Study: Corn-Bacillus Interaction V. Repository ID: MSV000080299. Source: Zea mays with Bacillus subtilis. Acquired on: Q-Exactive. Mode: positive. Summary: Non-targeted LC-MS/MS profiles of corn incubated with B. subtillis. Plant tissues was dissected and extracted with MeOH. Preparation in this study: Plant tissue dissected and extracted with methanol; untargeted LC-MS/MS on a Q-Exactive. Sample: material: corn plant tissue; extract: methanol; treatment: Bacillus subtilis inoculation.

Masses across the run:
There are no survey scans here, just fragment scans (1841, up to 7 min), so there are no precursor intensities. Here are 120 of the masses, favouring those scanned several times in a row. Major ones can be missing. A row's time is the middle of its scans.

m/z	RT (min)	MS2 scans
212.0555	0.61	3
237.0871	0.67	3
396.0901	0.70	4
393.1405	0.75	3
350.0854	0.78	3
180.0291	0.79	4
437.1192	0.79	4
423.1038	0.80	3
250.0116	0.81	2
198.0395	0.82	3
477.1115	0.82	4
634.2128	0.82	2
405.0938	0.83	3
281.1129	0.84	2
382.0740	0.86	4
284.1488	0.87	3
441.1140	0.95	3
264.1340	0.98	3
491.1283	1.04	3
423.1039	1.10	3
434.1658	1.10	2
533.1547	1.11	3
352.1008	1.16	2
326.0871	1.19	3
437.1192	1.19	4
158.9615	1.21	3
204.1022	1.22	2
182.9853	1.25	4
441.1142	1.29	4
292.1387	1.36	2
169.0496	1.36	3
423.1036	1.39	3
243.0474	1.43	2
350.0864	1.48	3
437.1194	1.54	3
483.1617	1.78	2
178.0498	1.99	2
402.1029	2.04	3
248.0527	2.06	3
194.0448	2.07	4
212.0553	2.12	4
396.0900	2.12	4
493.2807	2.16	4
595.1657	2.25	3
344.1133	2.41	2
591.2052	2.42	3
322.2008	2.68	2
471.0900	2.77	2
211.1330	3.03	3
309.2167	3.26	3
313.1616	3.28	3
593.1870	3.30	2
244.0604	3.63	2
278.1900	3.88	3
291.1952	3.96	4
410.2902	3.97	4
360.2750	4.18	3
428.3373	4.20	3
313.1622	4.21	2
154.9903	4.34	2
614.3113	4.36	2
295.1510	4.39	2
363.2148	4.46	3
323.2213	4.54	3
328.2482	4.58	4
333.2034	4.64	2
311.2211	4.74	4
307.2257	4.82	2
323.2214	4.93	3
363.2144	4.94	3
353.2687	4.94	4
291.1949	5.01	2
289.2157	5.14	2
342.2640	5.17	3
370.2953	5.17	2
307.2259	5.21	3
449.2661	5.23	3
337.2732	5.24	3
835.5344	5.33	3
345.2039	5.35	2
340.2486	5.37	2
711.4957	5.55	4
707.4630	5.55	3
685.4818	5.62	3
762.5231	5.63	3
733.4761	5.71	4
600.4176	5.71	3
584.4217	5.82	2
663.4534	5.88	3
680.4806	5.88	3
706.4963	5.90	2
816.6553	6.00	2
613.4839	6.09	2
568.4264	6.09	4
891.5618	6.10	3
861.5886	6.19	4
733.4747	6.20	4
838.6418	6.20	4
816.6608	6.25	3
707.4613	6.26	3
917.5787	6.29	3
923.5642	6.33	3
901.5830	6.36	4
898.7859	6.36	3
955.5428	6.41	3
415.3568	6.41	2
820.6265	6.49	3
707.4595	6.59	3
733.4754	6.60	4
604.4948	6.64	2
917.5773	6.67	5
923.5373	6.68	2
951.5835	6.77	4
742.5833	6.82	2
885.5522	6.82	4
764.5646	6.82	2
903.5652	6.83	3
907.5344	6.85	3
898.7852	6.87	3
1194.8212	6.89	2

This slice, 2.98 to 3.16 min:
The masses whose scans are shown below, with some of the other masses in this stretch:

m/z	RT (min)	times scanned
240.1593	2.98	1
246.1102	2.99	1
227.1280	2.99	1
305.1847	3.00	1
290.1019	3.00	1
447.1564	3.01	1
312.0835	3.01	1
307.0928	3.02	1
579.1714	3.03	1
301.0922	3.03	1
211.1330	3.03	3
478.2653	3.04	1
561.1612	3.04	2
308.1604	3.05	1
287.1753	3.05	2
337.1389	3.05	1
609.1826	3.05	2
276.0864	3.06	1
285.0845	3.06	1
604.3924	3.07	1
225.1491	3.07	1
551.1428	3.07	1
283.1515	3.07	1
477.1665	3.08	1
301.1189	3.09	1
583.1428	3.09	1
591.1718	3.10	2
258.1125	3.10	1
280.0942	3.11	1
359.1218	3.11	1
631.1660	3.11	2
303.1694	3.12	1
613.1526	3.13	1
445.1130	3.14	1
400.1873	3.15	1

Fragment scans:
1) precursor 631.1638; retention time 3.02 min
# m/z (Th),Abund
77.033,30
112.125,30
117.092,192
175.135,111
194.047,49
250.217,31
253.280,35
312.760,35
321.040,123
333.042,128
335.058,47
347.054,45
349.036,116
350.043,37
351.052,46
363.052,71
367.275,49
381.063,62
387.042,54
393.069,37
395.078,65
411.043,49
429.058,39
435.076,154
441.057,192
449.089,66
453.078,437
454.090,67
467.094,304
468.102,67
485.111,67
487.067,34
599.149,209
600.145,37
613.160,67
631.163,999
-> C28H32NaO15+; most likely C28H32O15 as [M+Na]+. No structure assigned.
Annotated peaks:
  333.042: C10H14NaO11+
  335.058: C10H16NaO11+
  349.036: C10H14NaO12+
  363.052: C11H16NaO12+
  381.063: C11H18NaO13+
  387.042: C11H15O15+
  395.078: C21H15O8+
  449.089: C15H22NaO14+ loss of C13H10O
  453.078: C21H18NaO10+ loss of C7H14O5
  467.094: C22H20NaO10+ loss of C6H12O5
  468.102: C22H21NaO10+•
  631.163: C28H32NaO15+ (precursor)

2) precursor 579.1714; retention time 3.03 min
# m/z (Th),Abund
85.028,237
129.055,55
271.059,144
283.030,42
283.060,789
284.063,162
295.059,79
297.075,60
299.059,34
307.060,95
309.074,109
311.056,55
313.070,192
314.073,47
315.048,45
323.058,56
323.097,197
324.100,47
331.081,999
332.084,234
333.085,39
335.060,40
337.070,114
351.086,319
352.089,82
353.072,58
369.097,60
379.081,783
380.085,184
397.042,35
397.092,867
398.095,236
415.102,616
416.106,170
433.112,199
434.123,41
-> [M+H]+ of C27H30O14; a weak lead is isovitexin 2''-O-rhamnoside, CC1OC(OC2C(c3c(O)cc4oc(-c5ccc(O)cc5)cc(=O)c4c3O)OC(CO)C(O)C2O)C(O)C(O)C1O or something close to it.
Annotated peaks:
  85.028: C4H5O2+
  129.055: C6H9O3+
  271.059: C15H11O5+
  283.030: C8H11O11+
  283.060: C16H11O5+
  295.059: C17H11O5+
  297.075: C17H13O5+
  307.060: C18H11O5+
  309.074: C18H13O5+
  311.056: C17H11O6+
  313.070: C17H13O6+
  323.097: C12H19O10+
  331.081: C17H15O7+
  335.060: C12H15O11+
  337.070: C19H13O6+
  351.086: C20H15O6+
  353.072: C12H17O12+
  369.097: C20H17O7+
  397.092: C21H17O8+ loss of C6H14O6
  415.102: C21H19O9+ loss of C6H12O5
  433.112: C21H21O10+ loss of C6H10O4

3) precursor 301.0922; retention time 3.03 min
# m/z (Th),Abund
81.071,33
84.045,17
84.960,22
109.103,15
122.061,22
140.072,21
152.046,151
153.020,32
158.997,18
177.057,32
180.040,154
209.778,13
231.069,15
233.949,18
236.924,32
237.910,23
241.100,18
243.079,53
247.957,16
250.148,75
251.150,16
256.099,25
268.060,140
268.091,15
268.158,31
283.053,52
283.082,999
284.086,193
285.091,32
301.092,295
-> Best ion formula, uncertain: C14H13N4O4+.
Annotated peaks:
  152.046: C6H6N3O2+ loss of C8H7NO2
  180.040: C7H6N3O3+ loss of C7H7NO
  268.060: C13H8N4O3+•
  283.082: C14H11N4O3+ loss of H2O
  301.092: C14H13N4O4+ (precursor)

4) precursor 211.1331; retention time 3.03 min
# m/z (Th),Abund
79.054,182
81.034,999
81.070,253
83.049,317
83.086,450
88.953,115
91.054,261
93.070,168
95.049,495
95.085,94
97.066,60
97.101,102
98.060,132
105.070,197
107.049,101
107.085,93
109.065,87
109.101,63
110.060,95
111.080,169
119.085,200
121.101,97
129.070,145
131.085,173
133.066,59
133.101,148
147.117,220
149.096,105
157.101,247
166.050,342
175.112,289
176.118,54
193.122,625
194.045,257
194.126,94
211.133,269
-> The ion is C12H19O3+.
Annotated peaks:
  79.054: C6H7+ loss of C6H12O3
  81.034: C5H5O+ loss of C7H14O2
  81.070: C6H9+ loss of C6H10O3
  83.049: C5H7O+ loss of C7H12O2
  83.086: C6H11+ loss of C6H8O3
  91.054: C7H7+ loss of C5H12O3
  93.070: C7H9+ loss of C5H10O3
  95.049: C6H7O+ loss of C6H12O2
  95.085: C7H11+ loss of C5H8O3
  97.066: C6H9O+ loss of C6H10O2
  97.101: C7H13+ loss of C5H6O3
  105.070: C8H9+ loss of C4H10O3
  107.049: C7H7O+ loss of C5H12O2
  107.085: C8H11+ loss of C4H8O3
  109.065: C7H9O+ loss of C5H10O2
  109.101: C8H13+ loss of C4H6O3
  111.080: C7H11O+ loss of C5H8O2
  119.085: C9H11+ loss of C3H8O3
  121.101: C9H13+ loss of C3H6O3
  129.070: C10H9+
  131.085: C10H11+
  133.101: C10H13+ loss of C2H6O3
  147.117: C11H15+ loss of CH2O2 + H2O
  149.096: C10H13O+ loss of C2H6O2
  157.101: C12H13+ loss of 3 H2O
  175.112: C12H15O+ loss of 2 H2O
  193.122: C12H17O2+ loss of H2O
  211.133: C12H19O3+ (precursor)

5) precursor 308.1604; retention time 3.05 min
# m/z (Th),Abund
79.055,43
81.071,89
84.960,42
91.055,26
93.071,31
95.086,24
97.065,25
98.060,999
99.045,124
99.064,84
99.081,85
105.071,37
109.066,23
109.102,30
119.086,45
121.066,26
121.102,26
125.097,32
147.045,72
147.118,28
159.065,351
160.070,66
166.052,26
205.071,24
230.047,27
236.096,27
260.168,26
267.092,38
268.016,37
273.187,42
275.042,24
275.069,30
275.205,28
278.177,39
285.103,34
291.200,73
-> Best ion formula, uncertain: C15H22N3O4+.
Annotated peaks:
  79.055: C6H7+
  81.071: C6H9+
  98.060: C5H8NO+
  99.081: C6H11O+
  119.086: C9H11+ loss of C6H11N3O4
  159.065: C7H11O4+ loss of C8H11N3

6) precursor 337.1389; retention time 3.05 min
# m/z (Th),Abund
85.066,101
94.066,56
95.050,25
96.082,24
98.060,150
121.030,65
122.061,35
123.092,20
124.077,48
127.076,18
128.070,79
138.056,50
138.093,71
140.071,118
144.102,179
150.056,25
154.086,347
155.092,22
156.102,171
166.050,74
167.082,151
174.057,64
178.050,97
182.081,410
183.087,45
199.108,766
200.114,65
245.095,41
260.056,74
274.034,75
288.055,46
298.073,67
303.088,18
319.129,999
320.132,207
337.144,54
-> Neutral losses: H2O to 319.129. Formula candidates: C16H21N2O6+ 0.87. If right, neutral C16H20N2O6, [M+H]+. Under C16H21N2O6+: fragment formulas: 319.129 C16H19N2O5+, 260.056 C13H10NO5+, 199.108 C9H15N2O3+, 182.081 C9H12NO3+, 178.050 C9H8NO3+, 167.082 C8H11N2O2+, 166.050 C8H8NO3+, 156.102 C8H14NO2+, 154.086 C8H12NO2+, 144.102 C7H14NO2+, 140.071 C7H10NO2+, 128.070 C6H10NO2+, 98.060 C5H8NO+, 94.066 C6H8N+, 85.066 C5H9O+. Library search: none.

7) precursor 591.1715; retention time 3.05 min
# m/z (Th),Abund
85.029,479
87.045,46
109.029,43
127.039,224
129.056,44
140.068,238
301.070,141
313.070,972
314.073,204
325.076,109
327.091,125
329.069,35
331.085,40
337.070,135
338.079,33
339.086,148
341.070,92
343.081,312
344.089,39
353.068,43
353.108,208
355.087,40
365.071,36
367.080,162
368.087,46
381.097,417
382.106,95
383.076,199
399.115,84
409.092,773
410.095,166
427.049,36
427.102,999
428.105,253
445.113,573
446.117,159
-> C28H31O14+; most likely C28H30O14 as [M+H]+. No structure assigned. Likely class: Flavonoids.
Annotated peaks:
  85.029: C4H5O2+
  87.045: C4H7O2+
  109.029: C6H5O2+
  127.039: C6H7O3+
  301.070: C16H13O6+
  313.070: C17H13O6+
  325.076: C11H17O11+
  327.091: C11H19O11+
  337.070: C19H13O6+
  339.086: C19H15O6+
  341.070: C11H17O12+
  343.081: C18H15O7+
  353.108: C13H21O11+
  367.080: C20H15O7+
  381.097: C21H17O7+
  383.076: C20H15O8+
  399.115: C14H23O13+ loss of C14H8O
  409.092: C22H17O8+ loss of C6H14O6
  427.102: C22H19O9+ loss of C6H12O5
  445.113: C22H21O10+ loss of C6H10O4
Ranked candidates for C28H30O14 [M+H]+:
  0.13 COc1cc(-c2cc(=O)c3c(O)c(C4OC(C)C(O)C(=O)C4OC4OC(C)C(O)C(O)C4O)c(O)cc3o2)ccc1O (in silico)
  0.87 not listed

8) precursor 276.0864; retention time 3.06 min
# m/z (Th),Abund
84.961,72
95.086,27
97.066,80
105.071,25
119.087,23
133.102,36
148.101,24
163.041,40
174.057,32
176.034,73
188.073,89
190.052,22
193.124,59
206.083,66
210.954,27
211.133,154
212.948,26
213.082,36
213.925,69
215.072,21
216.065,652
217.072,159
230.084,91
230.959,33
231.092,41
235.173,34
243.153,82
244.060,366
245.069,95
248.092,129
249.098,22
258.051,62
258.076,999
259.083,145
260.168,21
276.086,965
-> The ion is C14H14NO5+.
Annotated peaks:
  176.034: C9H6NO3+ loss of C5H8O2
  216.065: C12H10NO3+ loss of C2H4O2
  244.060: C13H10NO4+ loss of CH4O
  248.092: C13H14NO4+ loss of CO
  258.076: C14H12NO4+ loss of H2O
  259.083: C14H13NO4+•
  276.086: C14H14NO5+ (precursor)

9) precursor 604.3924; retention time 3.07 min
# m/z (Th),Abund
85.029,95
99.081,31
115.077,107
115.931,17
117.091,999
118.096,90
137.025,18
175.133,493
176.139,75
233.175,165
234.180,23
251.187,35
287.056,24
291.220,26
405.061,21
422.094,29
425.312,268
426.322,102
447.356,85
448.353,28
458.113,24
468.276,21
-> C27H58NO13+; most likely C27H54O13 as [M+NH4]+. No structure assigned.
Annotated peaks:
  85.029: C4H5O2+
  117.091: C6H13O2+
  175.133: C9H19O3+
  233.175: C12H25O4+
  425.312: C21H45O8+ loss of C6H13NO5
  426.322: C24H44NO5+
Ranked candidates for C27H54O13 [M+NH4]+:
  0.14 CC(O)COC(C)COC(C)COC(C)COC(C)COC(C)COC(C)COC1OC(CO)C(O)C(O)C1O (in silico)
  0.04 CC(CO)OCC(C)OCC(C)OCC(C)OCC(C)OCC(C)OCC(C)OC1OC(CO)C(O)C(O)C1O (in silico)
  0.82 not listed

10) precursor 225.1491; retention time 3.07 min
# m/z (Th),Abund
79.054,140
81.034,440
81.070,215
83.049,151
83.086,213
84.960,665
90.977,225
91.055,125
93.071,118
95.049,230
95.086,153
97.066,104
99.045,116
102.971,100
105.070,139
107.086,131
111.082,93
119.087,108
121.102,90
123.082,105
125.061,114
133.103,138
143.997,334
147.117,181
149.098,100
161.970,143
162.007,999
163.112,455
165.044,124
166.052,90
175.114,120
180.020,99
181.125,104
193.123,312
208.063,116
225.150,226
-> C13H21O3+; most likely C13H20O3 as [M+H]+. No structure assigned.

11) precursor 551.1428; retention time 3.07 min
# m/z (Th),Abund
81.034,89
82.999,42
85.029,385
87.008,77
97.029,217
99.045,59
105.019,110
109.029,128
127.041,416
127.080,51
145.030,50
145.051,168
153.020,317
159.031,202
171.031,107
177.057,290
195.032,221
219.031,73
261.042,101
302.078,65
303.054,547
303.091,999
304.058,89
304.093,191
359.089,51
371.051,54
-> Low-mass fragments fit 109.029 C6H5O2+, 105.019 C3H5O4+, 87.008 C3H3O3+, 81.034 C5H5O+. No formula scored well. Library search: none.

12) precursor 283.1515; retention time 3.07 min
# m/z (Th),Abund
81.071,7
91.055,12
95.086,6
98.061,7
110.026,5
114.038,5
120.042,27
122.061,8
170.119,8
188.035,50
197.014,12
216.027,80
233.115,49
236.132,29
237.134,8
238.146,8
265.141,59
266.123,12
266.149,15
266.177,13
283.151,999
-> Best ion formula, uncertain: C13H24NaO5+. This scan alone may not settle the call.

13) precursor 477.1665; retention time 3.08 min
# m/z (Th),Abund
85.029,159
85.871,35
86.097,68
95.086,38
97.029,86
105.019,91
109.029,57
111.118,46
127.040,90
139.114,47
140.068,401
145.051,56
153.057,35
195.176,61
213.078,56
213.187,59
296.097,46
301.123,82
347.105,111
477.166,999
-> Low-mass fragments fit 109.029 C6H5O2+, 95.086 C7H11+, 86.097 C5H12N+. No formula scored well. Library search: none.

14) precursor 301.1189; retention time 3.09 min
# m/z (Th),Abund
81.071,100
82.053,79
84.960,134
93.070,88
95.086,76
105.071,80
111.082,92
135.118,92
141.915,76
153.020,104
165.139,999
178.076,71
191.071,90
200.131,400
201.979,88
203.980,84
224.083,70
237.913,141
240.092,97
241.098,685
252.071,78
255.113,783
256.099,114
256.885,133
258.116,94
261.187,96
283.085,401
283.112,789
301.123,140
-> Best ion formula, uncertain: C16H17N2O4+.

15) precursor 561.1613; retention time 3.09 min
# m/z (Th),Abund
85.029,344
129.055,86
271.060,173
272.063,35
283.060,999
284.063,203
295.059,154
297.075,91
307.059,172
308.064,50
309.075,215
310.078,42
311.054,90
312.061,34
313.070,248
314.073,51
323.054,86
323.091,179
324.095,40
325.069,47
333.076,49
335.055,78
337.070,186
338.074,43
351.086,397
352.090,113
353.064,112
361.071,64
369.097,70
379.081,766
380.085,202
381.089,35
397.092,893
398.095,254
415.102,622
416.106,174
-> Elutes with scan 2, and together they fit one molecule, C27H30O14, as [M+H]+ there and [M+H-H2O]+ here. From this scan alone: cassiaoccidentalin A, CC1OC(c2c(O)cc3oc(-c4ccc(O)cc4)cc(=O)c3c2O)C(OC2OC(C)C(O)C(O)C2O)C(=O)C1O or a close isomer (C27H28O13, [M+H]+).
Annotated peaks:
  85.029: C4H5O2+
  129.055: C6H9O3+
  271.060: C15H11O5+
  283.060: C16H11O5+
  295.059: C17H11O5+
  297.075: C17H13O5+
  307.059: C18H11O5+
  309.075: C18H13O5+
  311.054: C17H11O6+
  313.070: C17H13O6+
  323.054: C18H11O6+
  323.091: C19H15O5+
  325.069: C18H13O6+
  333.076: C20H13O5+
  335.055: C19H11O6+
  337.070: C19H13O6+
  351.086: C20H15O6+
  353.064: C19H13O7+
  369.097: C20H17O7+ loss of C7H12O6
  379.081: C21H15O7+ loss of C6H14O6
  397.092: C21H17O8+ loss of C6H12O5
  415.102: C21H19O9+ loss of C6H10O4
Ranked candidates for C27H28O13 [M+H]+:
  0.17 cassiaoccidentalin A, CC1OC(c2c(O)cc3oc(-c4ccc(O)cc4)cc(=O)c3c2O)C(OC2OC(C)C(O)C(O)C2O)C(=O)C1O
  0.04 CC1OC(c2c(O)cc(O)c3c(=O)cc(-c4ccc(O)cc4)oc23)C(OC2OC(C)C(O)C(O)C2O)C(=O)C1O
  0.79 not listed

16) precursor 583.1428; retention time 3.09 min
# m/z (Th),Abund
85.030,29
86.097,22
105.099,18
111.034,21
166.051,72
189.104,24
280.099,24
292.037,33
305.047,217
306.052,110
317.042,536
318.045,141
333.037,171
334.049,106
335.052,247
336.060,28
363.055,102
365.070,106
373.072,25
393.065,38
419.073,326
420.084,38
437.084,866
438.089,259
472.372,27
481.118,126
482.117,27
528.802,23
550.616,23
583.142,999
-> Appears at about the same time as scan 15, and the two masses fit one molecule, C27H28O13, as [M+H]+ there and [M+Na]+ here. The ion is then C27H28NaO13+.
Annotated peaks:
  305.047: C9H14NaO10+
  306.052: C18H10O5+•
  317.042: C17H10NaO5+
  333.037: C17H10NaO6+
  335.052: C17H12NaO6+
  363.055: C13H15O12+
  419.073: C21H16NaO8+ loss of C6H12O5
  437.084: C21H18NaO9+ loss of C6H10O4
  583.142: C27H28NaO13+ (precursor)
Ranked candidates for C27H28O13 [M+Na]+:
  0.28 Apimaysin, CC1OC(c2c(O)cc3oc(-c4ccc(O)cc4)cc(=O)c3c2O)C(OC2OC(C)C(O)C(O)C2O)C(O)C1=O
  0.06 CC1OC(c2c(O)cc(O)c3c(=O)cc(-c4ccc(O)cc4)oc23)C(OC2OC(C)C(O)C(O)C2O)C(O)C1=O (in silico)
  0.66 not listed

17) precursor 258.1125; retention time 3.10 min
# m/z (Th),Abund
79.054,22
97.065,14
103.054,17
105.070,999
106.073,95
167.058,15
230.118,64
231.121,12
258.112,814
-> The ion is C15H16NO3+.
Annotated peaks:
  105.070: C8H9+ loss of C7H7NO3
  230.118: C14H16NO2+ loss of CO
  258.112: C15H16NO3+ (precursor)

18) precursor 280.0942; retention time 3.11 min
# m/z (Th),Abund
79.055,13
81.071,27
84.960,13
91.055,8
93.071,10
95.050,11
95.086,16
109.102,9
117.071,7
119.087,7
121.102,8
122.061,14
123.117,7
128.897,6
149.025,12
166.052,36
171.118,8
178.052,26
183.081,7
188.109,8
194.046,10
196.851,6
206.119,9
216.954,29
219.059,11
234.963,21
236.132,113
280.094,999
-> The ion is C15H15NNaO3+. This ion alone may not settle the call.

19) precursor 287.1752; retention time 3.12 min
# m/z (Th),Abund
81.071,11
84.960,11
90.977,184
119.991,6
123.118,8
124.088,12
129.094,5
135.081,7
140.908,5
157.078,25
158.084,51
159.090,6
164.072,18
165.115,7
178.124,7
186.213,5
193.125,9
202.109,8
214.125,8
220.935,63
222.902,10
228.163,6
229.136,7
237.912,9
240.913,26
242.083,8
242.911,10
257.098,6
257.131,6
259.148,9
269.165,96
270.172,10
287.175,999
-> Best ion formula, uncertain: C17H23N2O2+. This scan alone may not settle the call.

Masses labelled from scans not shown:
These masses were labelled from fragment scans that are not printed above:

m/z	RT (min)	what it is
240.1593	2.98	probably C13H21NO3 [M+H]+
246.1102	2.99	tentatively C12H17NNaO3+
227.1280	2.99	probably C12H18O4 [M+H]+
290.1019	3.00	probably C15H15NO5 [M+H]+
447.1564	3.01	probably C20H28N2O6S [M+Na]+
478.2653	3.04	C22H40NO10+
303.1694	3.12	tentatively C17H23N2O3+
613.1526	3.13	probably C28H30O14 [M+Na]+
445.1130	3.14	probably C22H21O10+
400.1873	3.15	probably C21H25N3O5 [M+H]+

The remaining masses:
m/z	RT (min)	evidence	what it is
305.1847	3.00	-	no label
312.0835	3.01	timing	probably [M+Na]+ of the molecule that gives 290.1019 (C15H15NO5)
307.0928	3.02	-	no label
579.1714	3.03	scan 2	tentatively isovitexin 2''-O-rhamnoside or an isomer, C27H30O14 [M+H]+
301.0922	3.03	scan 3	tentatively C14H13N4O4+
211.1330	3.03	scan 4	C12H19O3+
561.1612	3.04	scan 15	cassiaoccidentalin A or an isomer, C27H28O13 [M+H]+
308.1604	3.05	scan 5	tentatively C15H22N3O4+
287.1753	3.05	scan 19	tentatively C17H23N2O2+
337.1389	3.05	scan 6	no label
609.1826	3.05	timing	probably [M+H]+ of the molecule that gives 631.1660 (C28H32O15)
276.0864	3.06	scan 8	C14H14NO5+
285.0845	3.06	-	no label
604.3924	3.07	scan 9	probably C27H54O13 [M+NH4]+
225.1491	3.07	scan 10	probably C13H20O3 [M+H]+
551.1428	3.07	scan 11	no label
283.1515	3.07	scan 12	tentatively C13H24NaO5+
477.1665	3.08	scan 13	no label
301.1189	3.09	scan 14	tentatively C16H17N2O4+
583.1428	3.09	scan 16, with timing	probably [M+Na]+ of the molecule that gives 561.1612 (cassiaoccidentalin A or an isomer)
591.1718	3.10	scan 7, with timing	probably [M+H]+ of the molecule that gives 613.1526 (C28H30O14)
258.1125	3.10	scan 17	C15H16NO3+
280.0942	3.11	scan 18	probably C15H15NNaO3+
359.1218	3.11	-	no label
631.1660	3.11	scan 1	probably C28H32O15 [M+Na]+

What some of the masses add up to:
- At 3.00 min, 2 masses probably come from one molecule, C15H15NO5: 290.1019 [M+H]+ and 312.0835 [M+Na]+.
- At 3.04 min, 2 masses probably come from one molecule, cassiaoccidentalin A or an isomer (C27H28O13): 561.1612 [M+H]+ and 583.1428 [M+Na]+.
- At 3.11 min, 2 masses probably come from one molecule, C28H32O15: 631.1660 [M+Na]+ and 609.1826 [M+H]+.
- At 3.13 min, 2 masses probably come from one molecule, C28H30O14: 613.1526 [M+Na]+ and 591.1718 [M+H]+.